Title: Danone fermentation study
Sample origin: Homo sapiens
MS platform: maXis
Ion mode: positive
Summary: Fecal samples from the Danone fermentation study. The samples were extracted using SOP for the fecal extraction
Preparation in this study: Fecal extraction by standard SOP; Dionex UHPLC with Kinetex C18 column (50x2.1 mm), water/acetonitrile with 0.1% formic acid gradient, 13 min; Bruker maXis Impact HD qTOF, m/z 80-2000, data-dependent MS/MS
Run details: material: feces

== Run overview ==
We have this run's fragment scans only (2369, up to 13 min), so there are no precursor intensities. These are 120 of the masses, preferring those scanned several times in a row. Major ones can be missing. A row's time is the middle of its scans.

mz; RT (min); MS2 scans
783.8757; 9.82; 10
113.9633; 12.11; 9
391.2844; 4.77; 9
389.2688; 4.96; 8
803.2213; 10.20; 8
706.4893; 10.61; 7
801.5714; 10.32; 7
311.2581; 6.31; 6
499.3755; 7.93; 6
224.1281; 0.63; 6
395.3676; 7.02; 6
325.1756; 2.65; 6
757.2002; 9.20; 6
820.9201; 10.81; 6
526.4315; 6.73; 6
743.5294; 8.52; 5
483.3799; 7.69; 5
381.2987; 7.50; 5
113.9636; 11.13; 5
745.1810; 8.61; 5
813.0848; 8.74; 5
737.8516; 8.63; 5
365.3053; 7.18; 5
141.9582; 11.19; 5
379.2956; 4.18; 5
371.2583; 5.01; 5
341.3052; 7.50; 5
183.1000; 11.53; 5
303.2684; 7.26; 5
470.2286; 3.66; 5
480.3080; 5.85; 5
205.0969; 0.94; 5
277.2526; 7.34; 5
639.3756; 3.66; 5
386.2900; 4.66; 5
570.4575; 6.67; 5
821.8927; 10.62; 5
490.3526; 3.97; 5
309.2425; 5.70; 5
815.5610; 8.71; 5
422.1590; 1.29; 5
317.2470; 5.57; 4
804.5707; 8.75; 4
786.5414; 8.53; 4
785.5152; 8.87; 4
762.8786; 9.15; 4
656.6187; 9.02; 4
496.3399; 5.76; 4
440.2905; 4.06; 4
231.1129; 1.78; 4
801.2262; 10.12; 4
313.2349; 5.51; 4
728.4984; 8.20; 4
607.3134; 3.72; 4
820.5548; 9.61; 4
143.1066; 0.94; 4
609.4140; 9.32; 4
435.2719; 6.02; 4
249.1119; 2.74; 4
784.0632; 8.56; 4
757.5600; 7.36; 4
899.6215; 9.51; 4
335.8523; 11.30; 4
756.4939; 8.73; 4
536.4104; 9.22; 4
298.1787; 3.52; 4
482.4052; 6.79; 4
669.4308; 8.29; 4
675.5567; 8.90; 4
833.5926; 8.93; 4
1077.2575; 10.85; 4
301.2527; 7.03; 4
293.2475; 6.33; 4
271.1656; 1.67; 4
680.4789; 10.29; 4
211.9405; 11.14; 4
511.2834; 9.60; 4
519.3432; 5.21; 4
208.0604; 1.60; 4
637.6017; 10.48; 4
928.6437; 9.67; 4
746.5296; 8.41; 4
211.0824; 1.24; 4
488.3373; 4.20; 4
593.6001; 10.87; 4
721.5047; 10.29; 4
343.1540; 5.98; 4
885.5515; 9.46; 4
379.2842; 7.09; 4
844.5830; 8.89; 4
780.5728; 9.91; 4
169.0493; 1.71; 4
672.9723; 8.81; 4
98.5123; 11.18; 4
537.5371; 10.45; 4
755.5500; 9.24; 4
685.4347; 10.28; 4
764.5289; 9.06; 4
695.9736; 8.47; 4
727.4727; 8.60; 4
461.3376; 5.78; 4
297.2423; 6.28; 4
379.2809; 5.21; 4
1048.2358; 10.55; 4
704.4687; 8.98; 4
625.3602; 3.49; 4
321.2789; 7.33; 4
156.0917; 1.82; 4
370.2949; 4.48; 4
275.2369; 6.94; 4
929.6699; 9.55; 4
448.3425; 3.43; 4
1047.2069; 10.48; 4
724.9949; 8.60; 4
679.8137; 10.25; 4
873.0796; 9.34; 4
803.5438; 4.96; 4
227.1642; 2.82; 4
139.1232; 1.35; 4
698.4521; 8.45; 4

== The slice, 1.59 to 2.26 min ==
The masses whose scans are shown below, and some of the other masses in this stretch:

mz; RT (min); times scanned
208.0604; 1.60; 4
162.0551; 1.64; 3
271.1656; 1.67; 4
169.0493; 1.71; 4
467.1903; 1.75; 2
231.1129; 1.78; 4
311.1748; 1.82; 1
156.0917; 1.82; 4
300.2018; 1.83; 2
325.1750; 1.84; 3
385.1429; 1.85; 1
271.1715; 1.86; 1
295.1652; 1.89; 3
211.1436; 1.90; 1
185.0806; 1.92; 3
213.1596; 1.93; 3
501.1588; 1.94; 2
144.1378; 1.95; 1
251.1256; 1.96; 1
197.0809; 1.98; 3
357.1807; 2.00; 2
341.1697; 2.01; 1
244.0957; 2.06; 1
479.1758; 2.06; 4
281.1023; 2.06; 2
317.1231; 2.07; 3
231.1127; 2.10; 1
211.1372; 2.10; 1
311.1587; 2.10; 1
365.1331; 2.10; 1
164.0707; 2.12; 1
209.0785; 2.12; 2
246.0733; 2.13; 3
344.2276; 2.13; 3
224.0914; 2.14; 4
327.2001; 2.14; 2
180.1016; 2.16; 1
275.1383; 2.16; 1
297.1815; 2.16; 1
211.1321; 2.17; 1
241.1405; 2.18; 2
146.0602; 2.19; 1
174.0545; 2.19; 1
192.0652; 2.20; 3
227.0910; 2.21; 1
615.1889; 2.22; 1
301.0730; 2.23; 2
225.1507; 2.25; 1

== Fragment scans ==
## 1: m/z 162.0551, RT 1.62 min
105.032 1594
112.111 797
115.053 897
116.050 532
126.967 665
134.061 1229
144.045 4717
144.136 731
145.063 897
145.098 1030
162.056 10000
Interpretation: C9H8NO2+; most likely C9H7NO2 as [M+H]+. No structure assigned.

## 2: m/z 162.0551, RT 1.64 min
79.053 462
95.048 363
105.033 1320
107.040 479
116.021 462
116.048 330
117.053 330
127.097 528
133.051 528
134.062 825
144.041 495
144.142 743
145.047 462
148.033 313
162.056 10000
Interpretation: Ion formula C9H8NO2+; adduct and structure open.

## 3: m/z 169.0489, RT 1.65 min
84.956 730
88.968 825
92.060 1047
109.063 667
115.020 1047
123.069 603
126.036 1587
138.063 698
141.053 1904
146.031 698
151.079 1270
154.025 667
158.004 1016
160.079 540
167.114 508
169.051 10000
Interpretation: Ion formula C8H9O4+; adduct and structure open. This scan alone may not settle the call.

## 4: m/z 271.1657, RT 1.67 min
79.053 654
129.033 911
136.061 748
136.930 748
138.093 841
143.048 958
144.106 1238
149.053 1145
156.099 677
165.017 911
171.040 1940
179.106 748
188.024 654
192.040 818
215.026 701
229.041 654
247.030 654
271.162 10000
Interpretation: Small ions: 171.040 C6H7N2O4+.

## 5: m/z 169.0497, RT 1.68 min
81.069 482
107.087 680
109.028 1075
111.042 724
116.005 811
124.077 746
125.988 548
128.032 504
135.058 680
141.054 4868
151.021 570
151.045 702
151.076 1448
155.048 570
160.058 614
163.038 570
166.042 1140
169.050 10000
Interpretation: Ion formula probably C8H9O4+.

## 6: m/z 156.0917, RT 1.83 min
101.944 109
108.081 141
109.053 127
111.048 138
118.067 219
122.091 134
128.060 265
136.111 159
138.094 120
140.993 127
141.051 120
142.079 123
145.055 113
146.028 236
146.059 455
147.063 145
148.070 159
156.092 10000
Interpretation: Losses from the precursor: C2H4 to 128.060.

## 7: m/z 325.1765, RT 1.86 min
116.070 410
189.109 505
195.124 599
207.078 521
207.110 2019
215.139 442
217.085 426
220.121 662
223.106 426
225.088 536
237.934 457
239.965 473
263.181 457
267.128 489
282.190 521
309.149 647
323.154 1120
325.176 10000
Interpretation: Unknown.

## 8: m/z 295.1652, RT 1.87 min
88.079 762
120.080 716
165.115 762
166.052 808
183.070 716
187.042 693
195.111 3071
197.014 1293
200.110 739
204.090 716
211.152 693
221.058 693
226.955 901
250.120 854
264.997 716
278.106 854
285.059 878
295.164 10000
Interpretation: Ion formula C15H23N2O4+; adduct and structure open. This scan alone may not settle the call.

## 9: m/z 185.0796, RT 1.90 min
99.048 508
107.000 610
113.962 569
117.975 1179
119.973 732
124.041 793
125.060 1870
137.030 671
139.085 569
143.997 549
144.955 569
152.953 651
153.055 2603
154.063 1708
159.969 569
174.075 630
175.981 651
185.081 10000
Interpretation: Losses from the precursor: CH4O to 153.055. Small ions: 153.055 C8H9O3+, 125.060 C7H9O2+.

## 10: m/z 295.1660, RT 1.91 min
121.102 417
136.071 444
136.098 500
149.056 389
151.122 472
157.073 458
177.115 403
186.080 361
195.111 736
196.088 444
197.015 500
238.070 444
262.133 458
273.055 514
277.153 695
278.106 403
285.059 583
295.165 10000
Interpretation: Ion formula C15H23N2O4+; adduct and structure open. This scan alone may not settle the call.

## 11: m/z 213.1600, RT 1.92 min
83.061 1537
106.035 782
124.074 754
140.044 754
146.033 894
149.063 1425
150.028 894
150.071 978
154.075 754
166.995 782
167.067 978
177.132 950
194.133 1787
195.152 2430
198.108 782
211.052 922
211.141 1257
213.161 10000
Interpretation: Small ions: 83.061 C4H7N2+.

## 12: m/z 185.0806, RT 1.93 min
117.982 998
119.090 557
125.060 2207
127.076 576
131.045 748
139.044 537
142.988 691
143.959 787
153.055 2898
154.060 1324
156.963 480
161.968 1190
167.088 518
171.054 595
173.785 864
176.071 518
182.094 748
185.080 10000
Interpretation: Ion formula C9H13O4+; adduct and structure open.

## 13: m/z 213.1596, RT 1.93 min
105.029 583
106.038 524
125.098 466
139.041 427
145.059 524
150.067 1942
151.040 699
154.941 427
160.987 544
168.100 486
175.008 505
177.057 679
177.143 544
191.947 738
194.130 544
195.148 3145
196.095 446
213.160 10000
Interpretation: Ion formula probably C11H21N2O2+.

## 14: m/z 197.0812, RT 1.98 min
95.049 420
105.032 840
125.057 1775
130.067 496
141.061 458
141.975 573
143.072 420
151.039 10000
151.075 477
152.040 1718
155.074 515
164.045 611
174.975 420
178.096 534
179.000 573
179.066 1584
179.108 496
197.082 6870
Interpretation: C10H13O4+; most likely C10H12O4 as [M+H]+. No structure assigned. This scan alone may not settle the call. (p = 0.82).
Ranked candidates for C10H12O4 [M+H]+:
6-(3-hydroxypropyl)-1,3-benzodioxol-4-ol, OCCCc1cc(O)c2c(c1)OCO2 (8%)
6-(1-hydroxypropan-2-yl)-1,3-benzodioxol-5-ol, CC(CO)c1cc2c(cc1O)OCO2 (4%)
other (88%)
Fragment ions:
197.082 = C10H13O4+ precursor
151.075 = C9H11O2+
151.039 = C8H7O3+
95.049 = C6H7O+

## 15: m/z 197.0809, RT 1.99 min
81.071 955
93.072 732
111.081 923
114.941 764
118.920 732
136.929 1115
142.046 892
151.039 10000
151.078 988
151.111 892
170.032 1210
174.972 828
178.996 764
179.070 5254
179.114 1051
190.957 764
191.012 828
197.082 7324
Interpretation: Losses from the precursor: H2O to 179.070, C2H6O to 151.039. Candidate ion formulas, none certain: C10H13O4+, score 0.81. Top candidate: [M+H]+ of C10H12O4. If C10H13O4+: peaks explained: 179.070 C10H11O3+, 151.039 C8H7O3+, 111.081 C7H11O+.

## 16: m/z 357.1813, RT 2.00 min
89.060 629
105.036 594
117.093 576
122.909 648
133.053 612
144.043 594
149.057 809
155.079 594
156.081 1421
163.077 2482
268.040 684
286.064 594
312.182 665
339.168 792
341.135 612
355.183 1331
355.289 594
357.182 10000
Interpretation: Small ions: 89.060 C4H9O2+.

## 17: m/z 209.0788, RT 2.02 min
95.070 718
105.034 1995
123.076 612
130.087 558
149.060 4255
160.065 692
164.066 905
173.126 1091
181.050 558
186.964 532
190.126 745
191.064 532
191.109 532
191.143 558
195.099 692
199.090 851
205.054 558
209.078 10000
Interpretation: Ion formula probably C9H14NaO4+. This scan alone may not settle the call.

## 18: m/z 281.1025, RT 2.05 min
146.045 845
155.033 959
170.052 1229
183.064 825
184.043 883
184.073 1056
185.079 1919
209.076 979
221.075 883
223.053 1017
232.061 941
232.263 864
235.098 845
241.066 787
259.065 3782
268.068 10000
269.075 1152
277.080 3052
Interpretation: Ion formula probably C14H17O6+. This scan alone may not settle the call. Much of the strong signal is not assigned to this ion.

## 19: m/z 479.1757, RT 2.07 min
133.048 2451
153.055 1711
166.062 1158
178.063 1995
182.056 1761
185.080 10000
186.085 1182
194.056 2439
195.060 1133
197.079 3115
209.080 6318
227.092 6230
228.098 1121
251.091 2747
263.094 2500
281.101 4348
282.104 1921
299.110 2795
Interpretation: [M+H]+ of C20H30O13; probably Kelampayoside A, COc1cc(OC2OC(COC3OCC(O)(CO)C3O)C(O)C(O)C2O)cc(OC)c1OC or a near isomer. (p = 0.87). Likely class: Organooxygen compounds.
Ranked candidates for C20H30O13 [M+H]+:
Kelampayoside A, COc1cc(OC2OC(COC3OCC(O)(CO)C3O)C(O)C(O)C2O)cc(OC)c1OC (24%)
COc1cc(OC2OC(COC3OCC(O)C(O)C3O)C(O)C(O)C2O)cc(OC)c1OC (3%)
other (73%)
Fragment ions:
281.101 = C14H17O6+
251.091 = C13H15O5+
227.092 = C11H15O5+
209.080 = C11H13O4+
185.080 = C9H13O4+
178.063 = C10H10O3+•
166.062 = C9H10O3+•
153.055 = C8H9O3+
133.048 = C5H9O4+

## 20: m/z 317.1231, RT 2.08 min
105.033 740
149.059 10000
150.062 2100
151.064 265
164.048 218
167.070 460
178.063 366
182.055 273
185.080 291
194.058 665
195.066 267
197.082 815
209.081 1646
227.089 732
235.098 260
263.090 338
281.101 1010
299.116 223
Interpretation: Ion formula probably C14H21O8+. Possibly formed in the source. (p = 0.84).
Fragment ions:
281.101 = C14H17O6+
209.081 = C11H13O4+
167.070 = C9H11O3+
149.059 = C9H9O2+
105.033 = C7H5O+

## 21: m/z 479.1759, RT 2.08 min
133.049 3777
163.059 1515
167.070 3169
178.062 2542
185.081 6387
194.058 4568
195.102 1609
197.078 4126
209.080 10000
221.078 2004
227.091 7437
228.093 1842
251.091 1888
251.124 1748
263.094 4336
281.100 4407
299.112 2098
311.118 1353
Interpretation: [M+H]+ of C20H30O13; probably Kelampayoside A, COc1cc(OC2OC(COC3OCC(O)(CO)C3O)C(O)C(O)C2O)cc(OC)c1OC or a near isomer. (p = 0.86).
Ranked candidates for C20H30O13 [M+H]+:
Kelampayoside A, COc1cc(OC2OC(COC3OCC(O)(CO)C3O)C(O)C(O)C2O)cc(OC)c1OC (23%)
COc1cc(OC2OC(COC3OCC(O)C(O)C3O)C(O)C(O)C2O)cc(OC)c1OC (3%)
other (74%)
Fragment ions:
299.112 = C14H19O7+
251.091 = C13H15O5+
227.091 = C11H15O5+
209.080 = C11H13O4+
195.102 = C11H15O3+
185.081 = C9H13O4+
178.062 = C10H10O3+•
167.070 = C9H11O3+
163.059 = C6H11O5+
133.049 = C5H9O4+

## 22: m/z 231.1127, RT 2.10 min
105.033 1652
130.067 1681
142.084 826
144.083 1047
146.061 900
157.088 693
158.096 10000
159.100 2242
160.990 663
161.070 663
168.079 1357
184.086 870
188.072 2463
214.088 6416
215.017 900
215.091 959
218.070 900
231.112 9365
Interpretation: Ion formula C13H15N2O2+; adduct and structure open. This scan alone may not settle the call.

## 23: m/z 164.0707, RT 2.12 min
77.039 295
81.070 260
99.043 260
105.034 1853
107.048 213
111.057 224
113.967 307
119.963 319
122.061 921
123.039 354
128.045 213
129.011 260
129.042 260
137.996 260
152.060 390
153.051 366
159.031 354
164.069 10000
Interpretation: Ion formula probably C9H10NO2+. Possibly formed in the source.

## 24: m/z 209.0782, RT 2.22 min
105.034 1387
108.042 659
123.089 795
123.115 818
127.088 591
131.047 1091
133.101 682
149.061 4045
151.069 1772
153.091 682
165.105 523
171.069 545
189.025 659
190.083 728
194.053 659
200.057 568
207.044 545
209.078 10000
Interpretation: Ion formula probably C9H14NaO4+. This scan alone may not settle the call.

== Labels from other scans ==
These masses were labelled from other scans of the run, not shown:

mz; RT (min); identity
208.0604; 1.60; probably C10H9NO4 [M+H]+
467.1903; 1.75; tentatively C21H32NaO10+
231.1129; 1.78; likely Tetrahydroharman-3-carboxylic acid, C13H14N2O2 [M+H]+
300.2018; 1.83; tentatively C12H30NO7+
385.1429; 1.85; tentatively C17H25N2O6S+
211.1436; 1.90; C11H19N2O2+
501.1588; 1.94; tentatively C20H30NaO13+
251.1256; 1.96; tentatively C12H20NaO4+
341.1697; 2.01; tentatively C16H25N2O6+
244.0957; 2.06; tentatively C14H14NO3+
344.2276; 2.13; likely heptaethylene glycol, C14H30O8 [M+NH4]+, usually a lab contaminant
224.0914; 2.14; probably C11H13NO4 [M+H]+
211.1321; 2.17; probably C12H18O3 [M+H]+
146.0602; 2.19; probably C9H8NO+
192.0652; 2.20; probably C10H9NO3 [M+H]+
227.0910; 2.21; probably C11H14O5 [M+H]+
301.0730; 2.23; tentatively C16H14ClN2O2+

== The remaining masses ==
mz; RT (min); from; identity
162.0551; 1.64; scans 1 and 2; probably C9H7NO2 [M+H]+
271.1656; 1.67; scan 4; unassigned
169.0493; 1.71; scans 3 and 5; probably C8H9O4+
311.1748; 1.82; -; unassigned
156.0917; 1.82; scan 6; unassigned
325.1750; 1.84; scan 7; unassigned
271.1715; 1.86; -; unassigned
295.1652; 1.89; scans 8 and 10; probably C15H23N2O4+
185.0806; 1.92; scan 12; probably C9H13O4+
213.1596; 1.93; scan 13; tentatively C11H21N2O2+
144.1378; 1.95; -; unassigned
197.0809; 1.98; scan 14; probably C10H12O4 [M+H]+
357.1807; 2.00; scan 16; unassigned
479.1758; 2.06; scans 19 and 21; likely Kelampayoside A or an isomer, C20H30O13 [M+H]+
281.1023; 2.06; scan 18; tentatively C14H17O6+ (the spectrum may be mixed)
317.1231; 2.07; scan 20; tentatively C14H21O8+
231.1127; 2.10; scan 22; probably C13H15N2O2+
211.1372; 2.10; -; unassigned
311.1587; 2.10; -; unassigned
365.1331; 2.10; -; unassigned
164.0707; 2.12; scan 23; tentatively C9H10NO2+
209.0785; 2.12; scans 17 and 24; tentatively C9H14NaO4+
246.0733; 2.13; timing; probably [M+Na]+ of the molecule that gives 224.0914 (C11H13NO4)
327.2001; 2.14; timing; probably [M+H]+ of the molecule that gives 344.2276 (likely heptaethylene glycol), usually a lab contaminant
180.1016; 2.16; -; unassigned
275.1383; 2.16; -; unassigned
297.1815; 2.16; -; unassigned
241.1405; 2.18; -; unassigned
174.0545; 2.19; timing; probably [M+H-H2O]+ of the molecule that gives 192.0652 (C10H9NO3)
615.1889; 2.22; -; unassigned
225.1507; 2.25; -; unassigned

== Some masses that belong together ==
- At 2.13 min, 2 masses probably come from one molecule, likely heptaethylene glycol (C14H30O8), usually a lab contaminant: 344.2276 [M+NH4]+ and 327.2001 [M+H]+.
- At 2.14 min, 2 masses probably come from one molecule, C11H13NO4: 224.0914 [M+H]+ and 246.0733 [M+Na]+.
- At 2.20 min, 2 masses probably come from one molecule, C10H9NO3: 192.0652 [M+H]+ and 174.0545 [M+H-H2O]+.